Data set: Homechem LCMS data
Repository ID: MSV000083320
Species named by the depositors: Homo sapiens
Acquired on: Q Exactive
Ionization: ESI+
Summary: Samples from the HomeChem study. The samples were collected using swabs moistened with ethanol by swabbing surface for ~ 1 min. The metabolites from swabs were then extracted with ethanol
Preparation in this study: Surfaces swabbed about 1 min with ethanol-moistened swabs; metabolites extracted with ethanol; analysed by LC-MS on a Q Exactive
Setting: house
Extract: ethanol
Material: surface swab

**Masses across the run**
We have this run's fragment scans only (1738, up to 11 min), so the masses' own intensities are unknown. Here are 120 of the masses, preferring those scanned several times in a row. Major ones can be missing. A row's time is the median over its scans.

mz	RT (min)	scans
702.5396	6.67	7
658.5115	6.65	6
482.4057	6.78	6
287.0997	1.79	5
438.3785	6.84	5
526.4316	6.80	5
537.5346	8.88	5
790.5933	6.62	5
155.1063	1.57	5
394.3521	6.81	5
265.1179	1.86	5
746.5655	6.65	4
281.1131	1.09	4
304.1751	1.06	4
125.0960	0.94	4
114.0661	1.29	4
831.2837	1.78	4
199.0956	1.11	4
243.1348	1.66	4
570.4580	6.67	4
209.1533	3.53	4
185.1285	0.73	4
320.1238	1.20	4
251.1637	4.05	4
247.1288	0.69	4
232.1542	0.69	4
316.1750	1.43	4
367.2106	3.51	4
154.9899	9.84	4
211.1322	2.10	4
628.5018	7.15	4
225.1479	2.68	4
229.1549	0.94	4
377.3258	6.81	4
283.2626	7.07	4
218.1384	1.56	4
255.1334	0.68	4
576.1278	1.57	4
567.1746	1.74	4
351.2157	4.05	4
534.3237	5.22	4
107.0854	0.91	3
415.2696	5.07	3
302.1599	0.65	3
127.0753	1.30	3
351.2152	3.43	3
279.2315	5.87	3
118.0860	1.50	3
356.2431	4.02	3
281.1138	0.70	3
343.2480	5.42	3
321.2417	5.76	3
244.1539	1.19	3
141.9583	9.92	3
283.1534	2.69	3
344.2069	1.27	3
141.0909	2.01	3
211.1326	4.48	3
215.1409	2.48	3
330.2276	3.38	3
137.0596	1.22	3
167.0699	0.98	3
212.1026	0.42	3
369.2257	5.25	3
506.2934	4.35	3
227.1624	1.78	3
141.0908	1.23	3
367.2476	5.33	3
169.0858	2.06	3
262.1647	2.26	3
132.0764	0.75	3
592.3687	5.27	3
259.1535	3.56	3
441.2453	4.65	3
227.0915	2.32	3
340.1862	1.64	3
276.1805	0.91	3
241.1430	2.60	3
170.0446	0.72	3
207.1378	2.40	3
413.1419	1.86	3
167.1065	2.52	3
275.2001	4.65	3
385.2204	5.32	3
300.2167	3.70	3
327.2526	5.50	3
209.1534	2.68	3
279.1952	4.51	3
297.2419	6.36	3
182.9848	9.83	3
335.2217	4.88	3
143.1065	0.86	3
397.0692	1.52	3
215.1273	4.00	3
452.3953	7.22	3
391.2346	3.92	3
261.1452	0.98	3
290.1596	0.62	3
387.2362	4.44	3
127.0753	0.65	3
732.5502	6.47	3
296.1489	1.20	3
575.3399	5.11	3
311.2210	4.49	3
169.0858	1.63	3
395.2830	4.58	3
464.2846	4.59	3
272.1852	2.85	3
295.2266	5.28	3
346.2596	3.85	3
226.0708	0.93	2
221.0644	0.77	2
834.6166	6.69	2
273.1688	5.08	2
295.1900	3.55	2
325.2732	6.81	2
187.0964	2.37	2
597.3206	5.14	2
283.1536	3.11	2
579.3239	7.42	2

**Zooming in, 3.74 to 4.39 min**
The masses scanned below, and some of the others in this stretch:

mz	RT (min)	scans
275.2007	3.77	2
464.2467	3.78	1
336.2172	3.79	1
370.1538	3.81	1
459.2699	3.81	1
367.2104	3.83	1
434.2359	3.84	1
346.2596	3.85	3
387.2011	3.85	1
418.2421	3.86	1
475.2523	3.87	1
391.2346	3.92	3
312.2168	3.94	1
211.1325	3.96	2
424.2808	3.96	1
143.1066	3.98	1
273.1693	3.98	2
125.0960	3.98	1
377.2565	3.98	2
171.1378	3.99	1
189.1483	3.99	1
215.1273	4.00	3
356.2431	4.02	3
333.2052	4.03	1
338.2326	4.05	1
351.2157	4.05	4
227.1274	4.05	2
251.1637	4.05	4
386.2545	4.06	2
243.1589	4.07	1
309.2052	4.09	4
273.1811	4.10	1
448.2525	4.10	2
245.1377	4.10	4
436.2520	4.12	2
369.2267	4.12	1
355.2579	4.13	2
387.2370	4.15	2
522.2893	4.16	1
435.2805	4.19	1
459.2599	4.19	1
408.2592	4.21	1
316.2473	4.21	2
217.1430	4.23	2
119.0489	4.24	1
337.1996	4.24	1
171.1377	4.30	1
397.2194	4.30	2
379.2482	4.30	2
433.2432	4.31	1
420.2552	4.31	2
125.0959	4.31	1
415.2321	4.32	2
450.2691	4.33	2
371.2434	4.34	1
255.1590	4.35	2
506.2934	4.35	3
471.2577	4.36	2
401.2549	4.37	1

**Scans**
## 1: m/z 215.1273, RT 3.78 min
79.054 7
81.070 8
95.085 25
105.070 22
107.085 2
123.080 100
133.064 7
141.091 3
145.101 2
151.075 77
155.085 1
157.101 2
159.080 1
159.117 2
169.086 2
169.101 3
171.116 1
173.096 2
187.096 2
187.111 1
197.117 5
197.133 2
Composition C11H19O4+; not identified further. Possibly formed in the source.
Peak assignments:
  197.117: C11H17O3+ loss of H2O
  151.075: C9H11O2+
  133.064: C9H9O+
  123.080: C8H11O+ loss of C3H8O3
  105.070: C8H9+
  95.085: C7H11+ loss of C4H8O4
  81.070: C6H9+ loss of C5H10O4
  79.054: C6H7+ loss of C5H12O4

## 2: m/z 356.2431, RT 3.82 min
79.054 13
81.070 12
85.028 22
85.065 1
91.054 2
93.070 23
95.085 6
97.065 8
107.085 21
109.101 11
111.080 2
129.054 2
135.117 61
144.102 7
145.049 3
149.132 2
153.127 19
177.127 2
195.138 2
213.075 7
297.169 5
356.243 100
Likely formula C19H33NO5 ([M+H]+, ion C19H34NO5+).
Peak assignments:
  356.243: precursor
  297.169: C16H25O5+ loss of C3H9N
  213.075: C10H13O5+ loss of C9H21N
  153.127: C10H17O+
  145.049: C6H9O4+
  144.102: C7H14NO2+
  135.117: C10H15+
  109.101: C8H13+
  107.085: C8H11+
  97.065: C6H9O+
  95.085: C7H11+
  93.070: C7H9+
  85.028: C4H5O2+
  81.070: C6H9+
  79.054: C6H7+

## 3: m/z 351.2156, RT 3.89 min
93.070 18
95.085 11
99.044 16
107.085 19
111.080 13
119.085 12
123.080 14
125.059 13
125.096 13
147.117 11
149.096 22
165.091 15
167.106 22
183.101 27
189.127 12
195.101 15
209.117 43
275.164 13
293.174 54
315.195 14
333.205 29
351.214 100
Composition C20H31O5+; not identified further.
Peak assignments:
  351.214: precursor
  333.205: C20H29O4+ loss of H2O
  315.195: C20H27O3+ loss of 2 H2O
  293.174: C17H25O4+ loss of C3H6O
  275.164: C17H23O3+ loss of C3H8O2
  209.117: C12H17O3+ loss of C8H14O2
  195.101: C11H15O3+ loss of C9H16O2
  189.127: C13H17O+ loss of C7H14O4
  183.101: C10H15O3+ loss of C10H16O2
  167.106: C10H15O2+ loss of C10H16O3
  165.091: C10H13O2+ loss of C10H18O3
  149.096: C10H13O+
  147.117: C11H15+
  125.059: C7H9O2+
  123.080: C8H11O+
  119.085: C9H11+
  111.080: C7H11O+
  107.085: C8H11+
  99.044: C5H7O2+
  95.085: C7H11+
  93.070: C7H9+

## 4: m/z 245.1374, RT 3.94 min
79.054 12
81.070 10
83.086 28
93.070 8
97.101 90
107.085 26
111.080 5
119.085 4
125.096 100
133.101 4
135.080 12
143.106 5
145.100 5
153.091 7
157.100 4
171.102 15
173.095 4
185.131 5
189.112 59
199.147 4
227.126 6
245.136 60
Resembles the [M+H]+ spectrum of Diethyl 2-methyl-3-oxosuccinate (CCOC(=O)C(=O)C(C)C(=O)OCC, m/z 203.0914); the precursor differs by +C3H6. Ion C12H21O5+, neutral C12H20O5. Treat the relationship as a lead only.
Peak assignments:
  245.136: precursor
  189.112: C9H17O4+ loss of C3H4O
  171.102: C9H15O3+ loss of C3H6O2
  153.091: C9H13O2+ loss of C3H8O3
  111.080: C7H11O+ loss of C5H10O4
  107.085: C8H11+ loss of C4H10O5
  97.101: C7H13+ loss of C5H8O5
  93.070: C7H9+ loss of C5H12O5
  83.086: C6H11+ loss of C6H10O5
  81.070: C6H9+ loss of C6H12O5
  79.054: C6H7+ loss of C6H14O5

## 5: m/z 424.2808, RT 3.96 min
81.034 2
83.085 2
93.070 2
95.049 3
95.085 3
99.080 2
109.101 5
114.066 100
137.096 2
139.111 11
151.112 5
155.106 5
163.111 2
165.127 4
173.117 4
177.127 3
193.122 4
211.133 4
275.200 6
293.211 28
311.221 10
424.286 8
Fragments with one fitting formula: 151.112 C10H15O+, 114.066 C4H8N3O+. Candidate ion formulas, none certain: C22H38N3O5+ 0.38.

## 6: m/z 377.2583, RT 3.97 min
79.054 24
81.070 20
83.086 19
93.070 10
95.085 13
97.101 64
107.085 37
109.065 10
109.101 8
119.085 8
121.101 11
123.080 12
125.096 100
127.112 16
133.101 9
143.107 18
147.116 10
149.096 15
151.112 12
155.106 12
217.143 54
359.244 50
Fragments with one fitting formula: 151.112 C10H15O+, 149.096 C10H13O+, 147.116 C11H15+, 143.107 C8H15O2+, 133.101 C10H13+, 127.112 C8H15O+, 123.080 C8H11O+, 121.101 C9H13+, 119.085 C9H11+, 109.101 C8H13+, 107.085 C8H11+, 97.101 C7H13+, 95.085 C7H11+, 93.070 C7H9+, 83.086 C6H11+, 81.070 C6H9+, 79.054 C6H7+.

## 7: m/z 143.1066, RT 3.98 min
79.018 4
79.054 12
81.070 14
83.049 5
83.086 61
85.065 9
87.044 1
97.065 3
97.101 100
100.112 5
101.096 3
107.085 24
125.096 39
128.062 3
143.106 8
Composition C8H15O2+; not identified further.
Peak assignments:
  143.106: precursor
  107.085: C8H11+ loss of 2 H2O
  97.101: C7H13+ loss of CH2O2
  85.065: C5H9O+ loss of C3H6O
  83.086: C6H11+ loss of C2H4O2
  83.049: C5H7O+ loss of C3H8O
  81.070: C6H9+ loss of C2H6O2
  79.054: C6H7+

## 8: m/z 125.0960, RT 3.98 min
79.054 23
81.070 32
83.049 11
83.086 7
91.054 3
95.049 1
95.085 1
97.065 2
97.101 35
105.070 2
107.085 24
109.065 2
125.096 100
Composition C8H13O+; not identified further.
Peak assignments:
  109.065: C7H9O+ loss of CH4
  107.085: C8H11+ loss of H2O
  97.101: C7H13+ loss of CO
  97.065: C6H9O+ loss of C2H4
  91.054: C7H7+
  83.086: C6H11+ loss of C2H2O
  83.049: C5H7O+ loss of C3H6
  81.070: C6H9+ loss of C2H4O
  79.054: C6H7+ loss of C2H6O

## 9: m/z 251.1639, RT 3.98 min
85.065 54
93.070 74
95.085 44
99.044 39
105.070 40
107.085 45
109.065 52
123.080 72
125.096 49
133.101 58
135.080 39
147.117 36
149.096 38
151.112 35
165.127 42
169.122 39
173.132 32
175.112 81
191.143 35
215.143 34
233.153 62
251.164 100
Composition C15H23O3+; not identified further.
Peak assignments:
  251.164: precursor
  233.153: C15H21O2+ loss of H2O
  215.143: C15H19O+ loss of 2 H2O
  191.143: C13H19O+ loss of C2H4O2
  175.112: C12H15O+ loss of C3H8O2
  173.132: C13H17+ loss of C2H6O3
  169.122: C10H17O2+ loss of C5H6O
  165.127: C11H17O+ loss of C4H6O2
  151.112: C10H15O+ loss of C5H8O2
  149.096: C10H13O+ loss of C5H10O2
  147.117: C11H15+ loss of C4H8O3
  133.101: C10H13+ loss of C5H10O3
  123.080: C8H11O+ loss of C7H12O2
  109.065: C7H9O+ loss of C8H14O2
  107.085: C8H11+ loss of C7H12O3
  105.070: C8H9+ loss of C7H14O3
  99.044: C5H7O2+ loss of C10H16O
  95.085: C7H11+ loss of C8H12O3
  93.070: C7H9+ loss of C8H14O3
  85.065: C5H9O+ loss of C10H14O2

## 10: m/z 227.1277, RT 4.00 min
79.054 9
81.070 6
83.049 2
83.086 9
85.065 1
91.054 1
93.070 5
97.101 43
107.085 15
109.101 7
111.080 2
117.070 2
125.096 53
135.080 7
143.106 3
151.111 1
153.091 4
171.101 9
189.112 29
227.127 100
Composition C12H19O4+; not identified further.
Peak assignments:
  227.127: precursor
  189.112: C9H17O4+ loss of C3H2
  171.101: C9H15O3+ loss of C3H4O
  153.091: C9H13O2+ loss of C3H6O2
  143.106: C8H15O2+ loss of C4H4O2
  117.070: C9H9+
  109.101: C8H13+ loss of C4H6O4
  107.085: C8H11+ loss of C4H8O4
  97.101: C7H13+ loss of C5H6O4
  93.070: C7H9+ loss of C5H10O4
  83.086: C6H11+ loss of C6H8O4
  81.070: C6H9+ loss of C6H10O4
  79.054: C6H7+ loss of C6H12O4

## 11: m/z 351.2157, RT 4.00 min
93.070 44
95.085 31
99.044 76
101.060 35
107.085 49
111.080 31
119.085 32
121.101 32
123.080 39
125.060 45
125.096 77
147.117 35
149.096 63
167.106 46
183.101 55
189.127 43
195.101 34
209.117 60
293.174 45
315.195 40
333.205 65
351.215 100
Composition C20H31O5+; not identified further.
Peak assignments:
  351.215: precursor
  333.205: C20H29O4+ loss of H2O
  315.195: C20H27O3+ loss of 2 H2O
  293.174: C17H25O4+ loss of C3H6O
  209.117: C12H17O3+ loss of C8H14O2
  195.101: C11H15O3+ loss of C9H16O2
  189.127: C13H17O+ loss of C7H14O4
  183.101: C10H15O3+ loss of C10H16O2
  167.106: C10H15O2+ loss of C10H16O3
  149.096: C10H13O+
  147.117: C11H15+
  125.060: C7H9O2+
  123.080: C8H11O+
  121.101: C9H13+
  119.085: C9H11+
  111.080: C7H11O+
  107.085: C8H11+
  101.060: C5H9O2+
  99.044: C5H7O2+
  95.085: C7H11+
  93.070: C7H9+

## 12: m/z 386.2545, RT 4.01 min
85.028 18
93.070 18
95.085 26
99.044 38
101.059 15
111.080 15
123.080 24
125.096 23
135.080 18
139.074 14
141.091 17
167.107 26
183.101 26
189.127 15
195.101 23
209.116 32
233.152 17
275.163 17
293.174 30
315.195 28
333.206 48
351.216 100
Best ion formula, uncertain: C20H36NO6+.
Peak assignments:
  351.216: C20H31O5+ loss of H2O + NH3
  333.206: C20H29O4+ loss of 2 H2O + NH3
  315.195: C20H27O3+
  293.174: C17H25O4+
  275.163: C17H23O3+
  195.101: C11H15O3+ loss of C9H21NO3
  189.127: C13H17O+
  183.101: C10H15O3+
  167.107: C10H15O2+
  141.091: C8H13O2+
  139.074: C8H11O2+
  123.080: C8H11O+
  111.080: C7H11O+
  101.059: C5H9O2+
  99.044: C5H7O2+
  95.085: C7H11+
  93.070: C7H9+
  85.028: C4H5O2+

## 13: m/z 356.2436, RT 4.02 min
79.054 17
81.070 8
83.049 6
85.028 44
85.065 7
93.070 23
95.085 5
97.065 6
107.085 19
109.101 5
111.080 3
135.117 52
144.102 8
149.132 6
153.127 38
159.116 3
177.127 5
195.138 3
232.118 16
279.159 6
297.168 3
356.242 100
CAR 12:2;O, C19H33NO5, [M+H]+; acylcarnitine by its class-specific fragments.
Peak assignments:
  356.242: precursor
  297.168: C16H25O5+ loss of C3H9N
  279.159: C16H23O4+
  232.118: C10H18NO5+ loss of C9H16
  195.138: C12H19O2+ loss of C7H15NO3
  177.127: C12H17O+ loss of C7H17NO4
  159.116: C12H15+
  153.127: C10H17O+
  149.132: C11H17+
  144.102: C7H14NO2+
  135.117: C10H15+
  111.080: C7H11O+
  109.101: C8H13+
  107.085: C8H11+
  97.065: C6H9O+
  95.085: C7H11+
  93.070: C7H9+
  85.065: C5H9O+
  85.028: C4H5O2+
  83.049: C5H7O+
  81.070: C6H9+
  79.054: C6H7+

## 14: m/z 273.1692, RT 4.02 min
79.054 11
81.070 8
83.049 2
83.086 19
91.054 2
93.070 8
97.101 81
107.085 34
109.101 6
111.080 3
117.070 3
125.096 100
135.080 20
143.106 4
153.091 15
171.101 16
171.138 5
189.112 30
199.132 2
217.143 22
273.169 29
Likely formula C14H24O5 ([M+H]+, ion C14H25O5+).
Peak assignments:
  273.169: precursor
  217.143: C11H21O4+ loss of C3H4O
  189.112: C9H17O4+ loss of C5H8O
  171.138: C10H19O2+ loss of C4H6O3
  171.101: C9H15O3+ loss of C5H10O2
  153.091: C9H13O2+ loss of C5H12O3
  109.101: C8H13+ loss of C6H12O5
  107.085: C8H11+ loss of C6H14O5
  97.101: C7H13+ loss of C7H12O5
  93.070: C7H9+ loss of C7H16O5
  83.086: C6H11+ loss of C8H14O5
  81.070: C6H9+ loss of C8H16O5
  79.054: C6H7+ loss of C8H18O5

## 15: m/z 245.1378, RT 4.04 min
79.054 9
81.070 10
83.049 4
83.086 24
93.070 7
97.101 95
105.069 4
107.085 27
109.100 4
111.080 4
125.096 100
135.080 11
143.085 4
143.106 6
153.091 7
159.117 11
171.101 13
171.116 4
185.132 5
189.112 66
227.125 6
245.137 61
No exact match. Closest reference: Diethyl 2-methyl-3-oxosuccinate, CCOC(=O)C(=O)C(C)C(=O)OCC ([M+H]+ 203.0914), shifted by +42.0470 (+C3H6). Ion C12H21O5+, neutral C12H20O5. The scaffold is a hypothesis.
Peak assignments:
  245.137: precursor
  189.112: C9H17O4+ loss of C3H4O
  171.101: C9H15O3+ loss of C3H6O2
  153.091: C9H13O2+ loss of C3H8O3
  111.080: C7H11O+ loss of C5H10O4
  109.100: C8H13+ loss of C4H8O5
  107.085: C8H11+ loss of C4H10O5
  97.101: C7H13+ loss of C5H8O5
  93.070: C7H9+ loss of C5H12O5
  83.086: C6H11+ loss of C6H10O5
  81.070: C6H9+ loss of C6H12O5
  79.054: C6H7+ loss of C6H14O5

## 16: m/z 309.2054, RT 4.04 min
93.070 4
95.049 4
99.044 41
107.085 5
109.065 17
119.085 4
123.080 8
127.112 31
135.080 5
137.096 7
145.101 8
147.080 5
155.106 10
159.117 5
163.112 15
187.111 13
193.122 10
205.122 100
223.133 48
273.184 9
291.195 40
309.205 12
Composition C18H29O4+; not identified further.
Peak assignments:
  309.205: precursor
  291.195: C18H27O3+ loss of H2O
  273.184: C18H25O2+ loss of 2 H2O
  223.133: C13H19O3+ loss of C5H10O
  205.122: C13H17O2+ loss of C5H12O2
  193.122: C12H17O2+ loss of C6H12O2
  163.112: C11H15O+ loss of C7H14O3
  159.117: C12H15+ loss of C6H14O4
  155.106: C9H15O2+ loss of C9H14O2
  147.080: C10H11O+ loss of C8H18O3
  145.101: C11H13+ loss of C7H16O4
  137.096: C9H13O+ loss of C9H16O3
  127.112: C8H15O+ loss of C10H14O3
  123.080: C8H11O+ loss of C10H18O3
  119.085: C9H11+ loss of C9H18O4
  109.065: C7H9O+
  107.085: C8H11+
  99.044: C5H7O2+

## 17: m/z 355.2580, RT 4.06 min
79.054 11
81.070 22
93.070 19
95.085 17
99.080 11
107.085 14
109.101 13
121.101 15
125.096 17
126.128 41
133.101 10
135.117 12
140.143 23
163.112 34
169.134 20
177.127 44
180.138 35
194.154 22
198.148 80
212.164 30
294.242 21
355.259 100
Best ion formula, uncertain: C19H35N2O4+. This ion alone may not settle the call.
Peak assignments:
  355.259: precursor
  294.242: C18H32NO2+ loss of CH3NO2
  212.164: C12H22NO2+ loss of C7H13NO2
  198.148: C11H20NO2+ loss of C8H15NO2
  194.154: C12H20NO+ loss of C7H15NO3
  180.138: C11H18NO+ loss of C8H17NO3
  177.127: C12H17O+ loss of C7H18N2O3
  169.134: C9H17N2O+ loss of C10H18O3
  163.112: C11H15O+ loss of C8H20N2O3
  140.143: C9H18N+
  135.117: C10H15+
  133.101: C10H13+
  126.128: C8H16N+
  121.101: C9H13+
  109.101: C8H13+
  107.085: C8H11+
  99.080: C6H11O+
  95.085: C7H11+
  93.070: C7H9+
  81.070: C6H9+
  79.054: C6H7+

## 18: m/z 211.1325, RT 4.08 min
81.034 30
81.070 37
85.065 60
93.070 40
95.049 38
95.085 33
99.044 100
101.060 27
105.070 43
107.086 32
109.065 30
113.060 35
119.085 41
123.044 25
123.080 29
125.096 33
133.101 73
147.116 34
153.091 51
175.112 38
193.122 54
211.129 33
Likely formula C12H18O3 ([M+H]+, ion C12H19O3+).
Peak assignments:
  193.122: C12H17O2+ loss of H2O
  175.112: C12H15O+ loss of 2 H2O
  153.091: C9H13O2+ loss of C3H6O
  147.116: C11H15+ loss of CH2O2 + H2O
  133.101: C10H13+ loss of C2H6O3
  123.080: C8H11O+ loss of C4H8O2
  123.044: C7H7O2+ loss of C5H12O
  119.085: C9H11+ loss of C3H8O3
  113.060: C6H9O2+ loss of C6H10O
  109.065: C7H9O+ loss of C5H10O2
  107.086: C8H11+ loss of C4H8O3
  105.070: C8H9+ loss of C4H10O3
  101.060: C5H9O2+ loss of C7H10O
  99.044: C5H7O2+ loss of C7H12O
  95.085: C7H11+ loss of C5H8O3
  95.049: C6H7O+ loss of C6H12O2
  93.070: C7H9+ loss of C5H10O3
  85.065: C5H9O+ loss of C7H10O2
  81.070: C6H9+ loss of C6H10O3
  81.034: C5H5O+ loss of C7H14O2

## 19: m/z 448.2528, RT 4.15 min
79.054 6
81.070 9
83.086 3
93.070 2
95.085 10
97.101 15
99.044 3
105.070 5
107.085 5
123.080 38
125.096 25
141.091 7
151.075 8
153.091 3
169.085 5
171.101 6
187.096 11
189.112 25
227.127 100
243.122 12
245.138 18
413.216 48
Best ion formula, uncertain: C21H38NO9+.
Peak assignments:
  413.216: C21H33O8+ loss of H2O + NH3
  245.138: C12H21O5+
  243.122: C12H19O5+
  227.127: C12H19O4+
  189.112: C9H17O4+
  187.096: C9H15O4+
  171.101: C9H15O3+
  169.085: C9H13O3+
  151.075: C9H11O2+
  141.091: C8H13O2+
  123.080: C8H11O+
  107.085: C8H11+
  105.070: C8H9+
  97.101: C7H13+
  95.085: C7H11+
  81.070: C6H9+
  79.054: C6H7+

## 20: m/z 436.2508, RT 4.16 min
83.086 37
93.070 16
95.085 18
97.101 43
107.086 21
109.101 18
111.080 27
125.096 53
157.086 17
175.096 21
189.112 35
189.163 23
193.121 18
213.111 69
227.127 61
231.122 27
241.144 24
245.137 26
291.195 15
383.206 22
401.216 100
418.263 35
Best ion formula, uncertain: C20H38NO9+.
Peak assignments:
  401.216: C20H33O8+ loss of H2O + NH3
  383.206: C20H31O7+ loss of 2 H2O + NH3
  291.195: C18H27O3+
  245.137: C12H21O5+ loss of C8H17NO4
  241.144: C13H21O4+ loss of C7H17NO5
  231.122: C11H19O5+
  227.127: C12H19O4+
  213.111: C11H17O4+
  193.121: C12H17O2+
  189.163: C14H21+
  189.112: C9H17O4+
  175.096: C8H15O4+
  157.086: C8H13O3+
  111.080: C7H11O+
  109.101: C8H13+
  107.086: C8H11+
  97.101: C7H13+
  95.085: C7H11+
  93.070: C7H9+
  83.086: C6H11+

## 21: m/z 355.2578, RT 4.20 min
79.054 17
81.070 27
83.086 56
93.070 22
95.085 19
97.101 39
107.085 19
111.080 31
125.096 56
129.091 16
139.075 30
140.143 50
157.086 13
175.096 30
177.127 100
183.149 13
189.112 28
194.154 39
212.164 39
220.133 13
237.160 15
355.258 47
Fragments with one fitting formula: 157.086 C8H13O3+, 140.143 C9H18N+, 129.091 C7H13O2+, 111.080 C7H11O+, 107.085 C8H11+, 97.101 C7H13+, 95.085 C7H11+, 93.070 C7H9+, 83.086 C6H11+, 81.070 C6H9+, 79.054 C6H7+. Candidate ion formulas, none certain: C19H35N2O4+ 0.40.

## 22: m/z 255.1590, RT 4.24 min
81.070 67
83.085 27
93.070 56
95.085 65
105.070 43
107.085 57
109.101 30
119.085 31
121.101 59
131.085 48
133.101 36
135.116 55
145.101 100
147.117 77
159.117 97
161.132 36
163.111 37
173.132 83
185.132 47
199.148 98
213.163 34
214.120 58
Best ion formula, uncertain: C14H23O4+.
Peak assignments:
  173.132: C13H17+
  163.111: C11H15O+ loss of C3H8O3
  161.132: C12H17+ loss of C2H6O4
  159.117: C12H15+
  147.117: C11H15+ loss of C3H8O4
  145.101: C11H13+
  135.116: C10H15+ loss of C4H8O4
  133.101: C10H13+ loss of C4H10O4
  131.085: C10H11+
  121.101: C9H13+ loss of C5H10O4
  119.085: C9H11+ loss of C5H12O4
  109.101: C8H13+ loss of C6H10O4
  107.085: C8H11+ loss of C6H12O4
  105.070: C8H9+ loss of C6H14O4
  95.085: C7H11+ loss of C7H12O4
  93.070: C7H9+ loss of C7H14O4
  83.085: C6H11+ loss of C8H12O4
  81.070: C6H9+ loss of C8H14O4

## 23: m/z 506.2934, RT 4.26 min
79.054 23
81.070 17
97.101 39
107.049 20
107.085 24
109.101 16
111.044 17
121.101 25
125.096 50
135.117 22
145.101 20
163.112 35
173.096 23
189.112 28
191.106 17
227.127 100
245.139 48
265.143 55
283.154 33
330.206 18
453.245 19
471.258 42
Likely formula C24H40O10 ([M+NH4]+, ion C24H44NO10+).
Peak assignments:
  471.258: C24H39O9+ loss of H2O + NH3
  283.154: C15H23O5+
  265.143: C15H21O4+
  245.139: C12H21O5+
  227.127: C12H19O4+
  191.106: C12H15O2+
  189.112: C9H17O4+
  173.096: C12H13O+
  163.112: C11H15O+
  145.101: C11H13+
  135.117: C10H15+
  121.101: C9H13+
  111.044: C6H7O2+
  109.101: C8H13+
  107.085: C8H11+
  107.049: C7H7O+
  97.101: C7H13+
  81.070: C6H9+
  79.054: C6H7+

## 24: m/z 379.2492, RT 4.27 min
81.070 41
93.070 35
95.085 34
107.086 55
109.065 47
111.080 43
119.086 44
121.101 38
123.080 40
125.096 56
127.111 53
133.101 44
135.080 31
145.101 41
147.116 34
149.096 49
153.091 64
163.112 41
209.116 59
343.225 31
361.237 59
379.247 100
Likely formula C22H34O5 ([M+H]+, ion C22H35O5+).
Peak assignments:
  379.247: precursor
  361.237: C22H33O4+ loss of H2O
  343.225: C22H31O3+ loss of 2 H2O
  209.116: C12H17O3+ loss of C10H18O2
  163.112: C11H15O+
  153.091: C9H13O2+
  149.096: C10H13O+
  147.116: C11H15+
  145.101: C11H13+
  133.101: C10H13+
  127.111: C8H15O+
  123.080: C8H11O+
  121.101: C9H13+
  119.086: C9H11+
  111.080: C7H11O+
  109.065: C7H9O+
  107.086: C8H11+
  95.085: C7H11+
  93.070: C7H9+
  81.070: C6H9+

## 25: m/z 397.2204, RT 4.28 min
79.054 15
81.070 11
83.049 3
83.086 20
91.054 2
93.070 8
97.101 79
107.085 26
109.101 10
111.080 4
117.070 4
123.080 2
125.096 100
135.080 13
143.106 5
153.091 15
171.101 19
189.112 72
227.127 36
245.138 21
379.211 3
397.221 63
Best ion formula, uncertain: C21H33O7+. This ion alone may not settle the call.
Peak assignments:
  397.221: precursor
  245.138: C12H21O5+ loss of C9H12O2
  227.127: C12H19O4+ loss of C9H14O3
  189.112: C9H17O4+
  171.101: C9H15O3+
  153.091: C9H13O2+
  143.106: C8H15O2+
  117.070: C9H9+
  109.101: C8H13+
  107.085: C8H11+
  97.101: C7H13+
  93.070: C7H9+
  83.086: C6H11+
  81.070: C6H9+
  79.054: C6H7+

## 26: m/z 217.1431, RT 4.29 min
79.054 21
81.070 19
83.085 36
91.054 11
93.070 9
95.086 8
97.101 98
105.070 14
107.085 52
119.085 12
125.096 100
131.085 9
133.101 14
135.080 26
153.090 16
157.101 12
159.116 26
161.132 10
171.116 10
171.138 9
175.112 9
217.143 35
Tentatively the lipid MG 8:0;O (C11H22O5, [M+H-H2O]+).
Peak assignments:
  217.143: precursor
  171.138: C10H19O2+ loss of CH2O2
  153.090: C9H13O2+
  133.101: C10H13+
  131.085: C10H11+
  119.085: C9H11+
  107.085: C8H11+
  105.070: C8H9+
  97.101: C7H13+ loss of C4H8O4
  95.086: C7H11+ loss of C4H10O4
  93.070: C7H9+
  91.054: C7H7+
  83.085: C6H11+ loss of C5H10O4
  81.070: C6H9+ loss of C5H12O4
  79.054: C6H7+

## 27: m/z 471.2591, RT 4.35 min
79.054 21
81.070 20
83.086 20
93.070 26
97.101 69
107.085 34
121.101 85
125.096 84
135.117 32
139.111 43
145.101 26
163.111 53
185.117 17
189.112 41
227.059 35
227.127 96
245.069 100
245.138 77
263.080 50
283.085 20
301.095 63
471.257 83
Comes out with scan 23, and the two masses fit one molecule, C24H40O10, as [M+NH4]+ there and [M+H-H2O]+ here. The ion is then C24H39O9+.
Peak assignments:
  471.257: precursor
  245.138: C12H21O5+
  227.127: C12H19O4+
  189.112: C9H17O4+
  185.117: C10H17O3+
  163.111: C11H15O+
  145.101: C11H13+
  139.111: C9H15O+
  135.117: C10H15+
  121.101: C9H13+
  107.085: C8H11+
  97.101: C7H13+
  93.070: C7H9+
  83.086: C6H11+
  81.070: C6H9+
  79.054: C6H7+

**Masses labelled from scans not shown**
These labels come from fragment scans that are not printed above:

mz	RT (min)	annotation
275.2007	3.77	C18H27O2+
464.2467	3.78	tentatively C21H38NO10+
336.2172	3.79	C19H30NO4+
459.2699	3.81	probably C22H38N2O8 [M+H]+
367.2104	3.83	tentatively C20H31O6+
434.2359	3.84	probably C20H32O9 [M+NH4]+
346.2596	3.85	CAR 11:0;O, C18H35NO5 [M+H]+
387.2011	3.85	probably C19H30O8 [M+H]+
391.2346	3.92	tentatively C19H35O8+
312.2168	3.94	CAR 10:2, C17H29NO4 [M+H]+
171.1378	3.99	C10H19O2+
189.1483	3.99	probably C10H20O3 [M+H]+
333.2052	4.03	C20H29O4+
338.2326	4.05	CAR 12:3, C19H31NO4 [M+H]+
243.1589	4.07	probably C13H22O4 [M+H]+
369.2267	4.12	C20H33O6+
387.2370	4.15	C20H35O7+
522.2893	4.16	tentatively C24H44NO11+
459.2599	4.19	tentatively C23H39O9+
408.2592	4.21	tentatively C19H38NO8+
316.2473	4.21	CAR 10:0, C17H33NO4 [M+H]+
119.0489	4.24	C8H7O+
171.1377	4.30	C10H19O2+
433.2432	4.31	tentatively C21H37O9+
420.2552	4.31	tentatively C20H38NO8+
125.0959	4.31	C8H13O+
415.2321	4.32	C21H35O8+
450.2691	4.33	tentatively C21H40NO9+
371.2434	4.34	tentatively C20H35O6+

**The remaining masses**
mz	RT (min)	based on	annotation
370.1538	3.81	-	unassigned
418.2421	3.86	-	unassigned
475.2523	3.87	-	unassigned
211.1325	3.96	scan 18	probably C12H18O3 [M+H]+
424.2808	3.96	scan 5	unassigned
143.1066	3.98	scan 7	C8H15O2+
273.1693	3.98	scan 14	probably C14H24O5 [M+H]+
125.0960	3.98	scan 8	C8H13O+
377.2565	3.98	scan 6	unassigned
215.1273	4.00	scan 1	C11H19O4+
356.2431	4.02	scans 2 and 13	CAR 12:2;O, C19H33NO5 [M+H]+
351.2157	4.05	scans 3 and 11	C20H31O5+
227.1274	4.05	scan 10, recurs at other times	C12H19O4+ (perhaps background, or a peak's tail)
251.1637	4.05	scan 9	C15H23O3+
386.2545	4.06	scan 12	tentatively C20H36NO6+
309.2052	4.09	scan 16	C18H29O4+
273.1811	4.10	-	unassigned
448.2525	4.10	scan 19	tentatively C21H38NO9+
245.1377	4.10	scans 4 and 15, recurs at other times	probably C12H20O5 [M+H]+ (perhaps background, or a peak's tail)
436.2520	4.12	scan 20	tentatively C20H38NO9+
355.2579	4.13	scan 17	tentatively C19H35N2O4+
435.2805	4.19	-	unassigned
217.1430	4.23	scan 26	tentatively MG 8:0;O, C11H22O5 [M+H-H2O]+
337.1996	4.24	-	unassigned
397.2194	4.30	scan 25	tentatively C21H33O7+
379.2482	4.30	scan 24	probably C22H34O5 [M+H]+
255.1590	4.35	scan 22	tentatively C14H23O4+
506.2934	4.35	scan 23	probably C24H40O10 [M+NH4]+
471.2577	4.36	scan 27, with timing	probably [M+H-H2O]+ of the molecule that gives 506.2934 (C24H40O10)
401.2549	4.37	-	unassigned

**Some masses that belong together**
- At 4.35 min, 2 masses probably come from one molecule, C24H40O10: 506.2934 [M+NH4]+ and 471.2577 [M+H-H2O]+.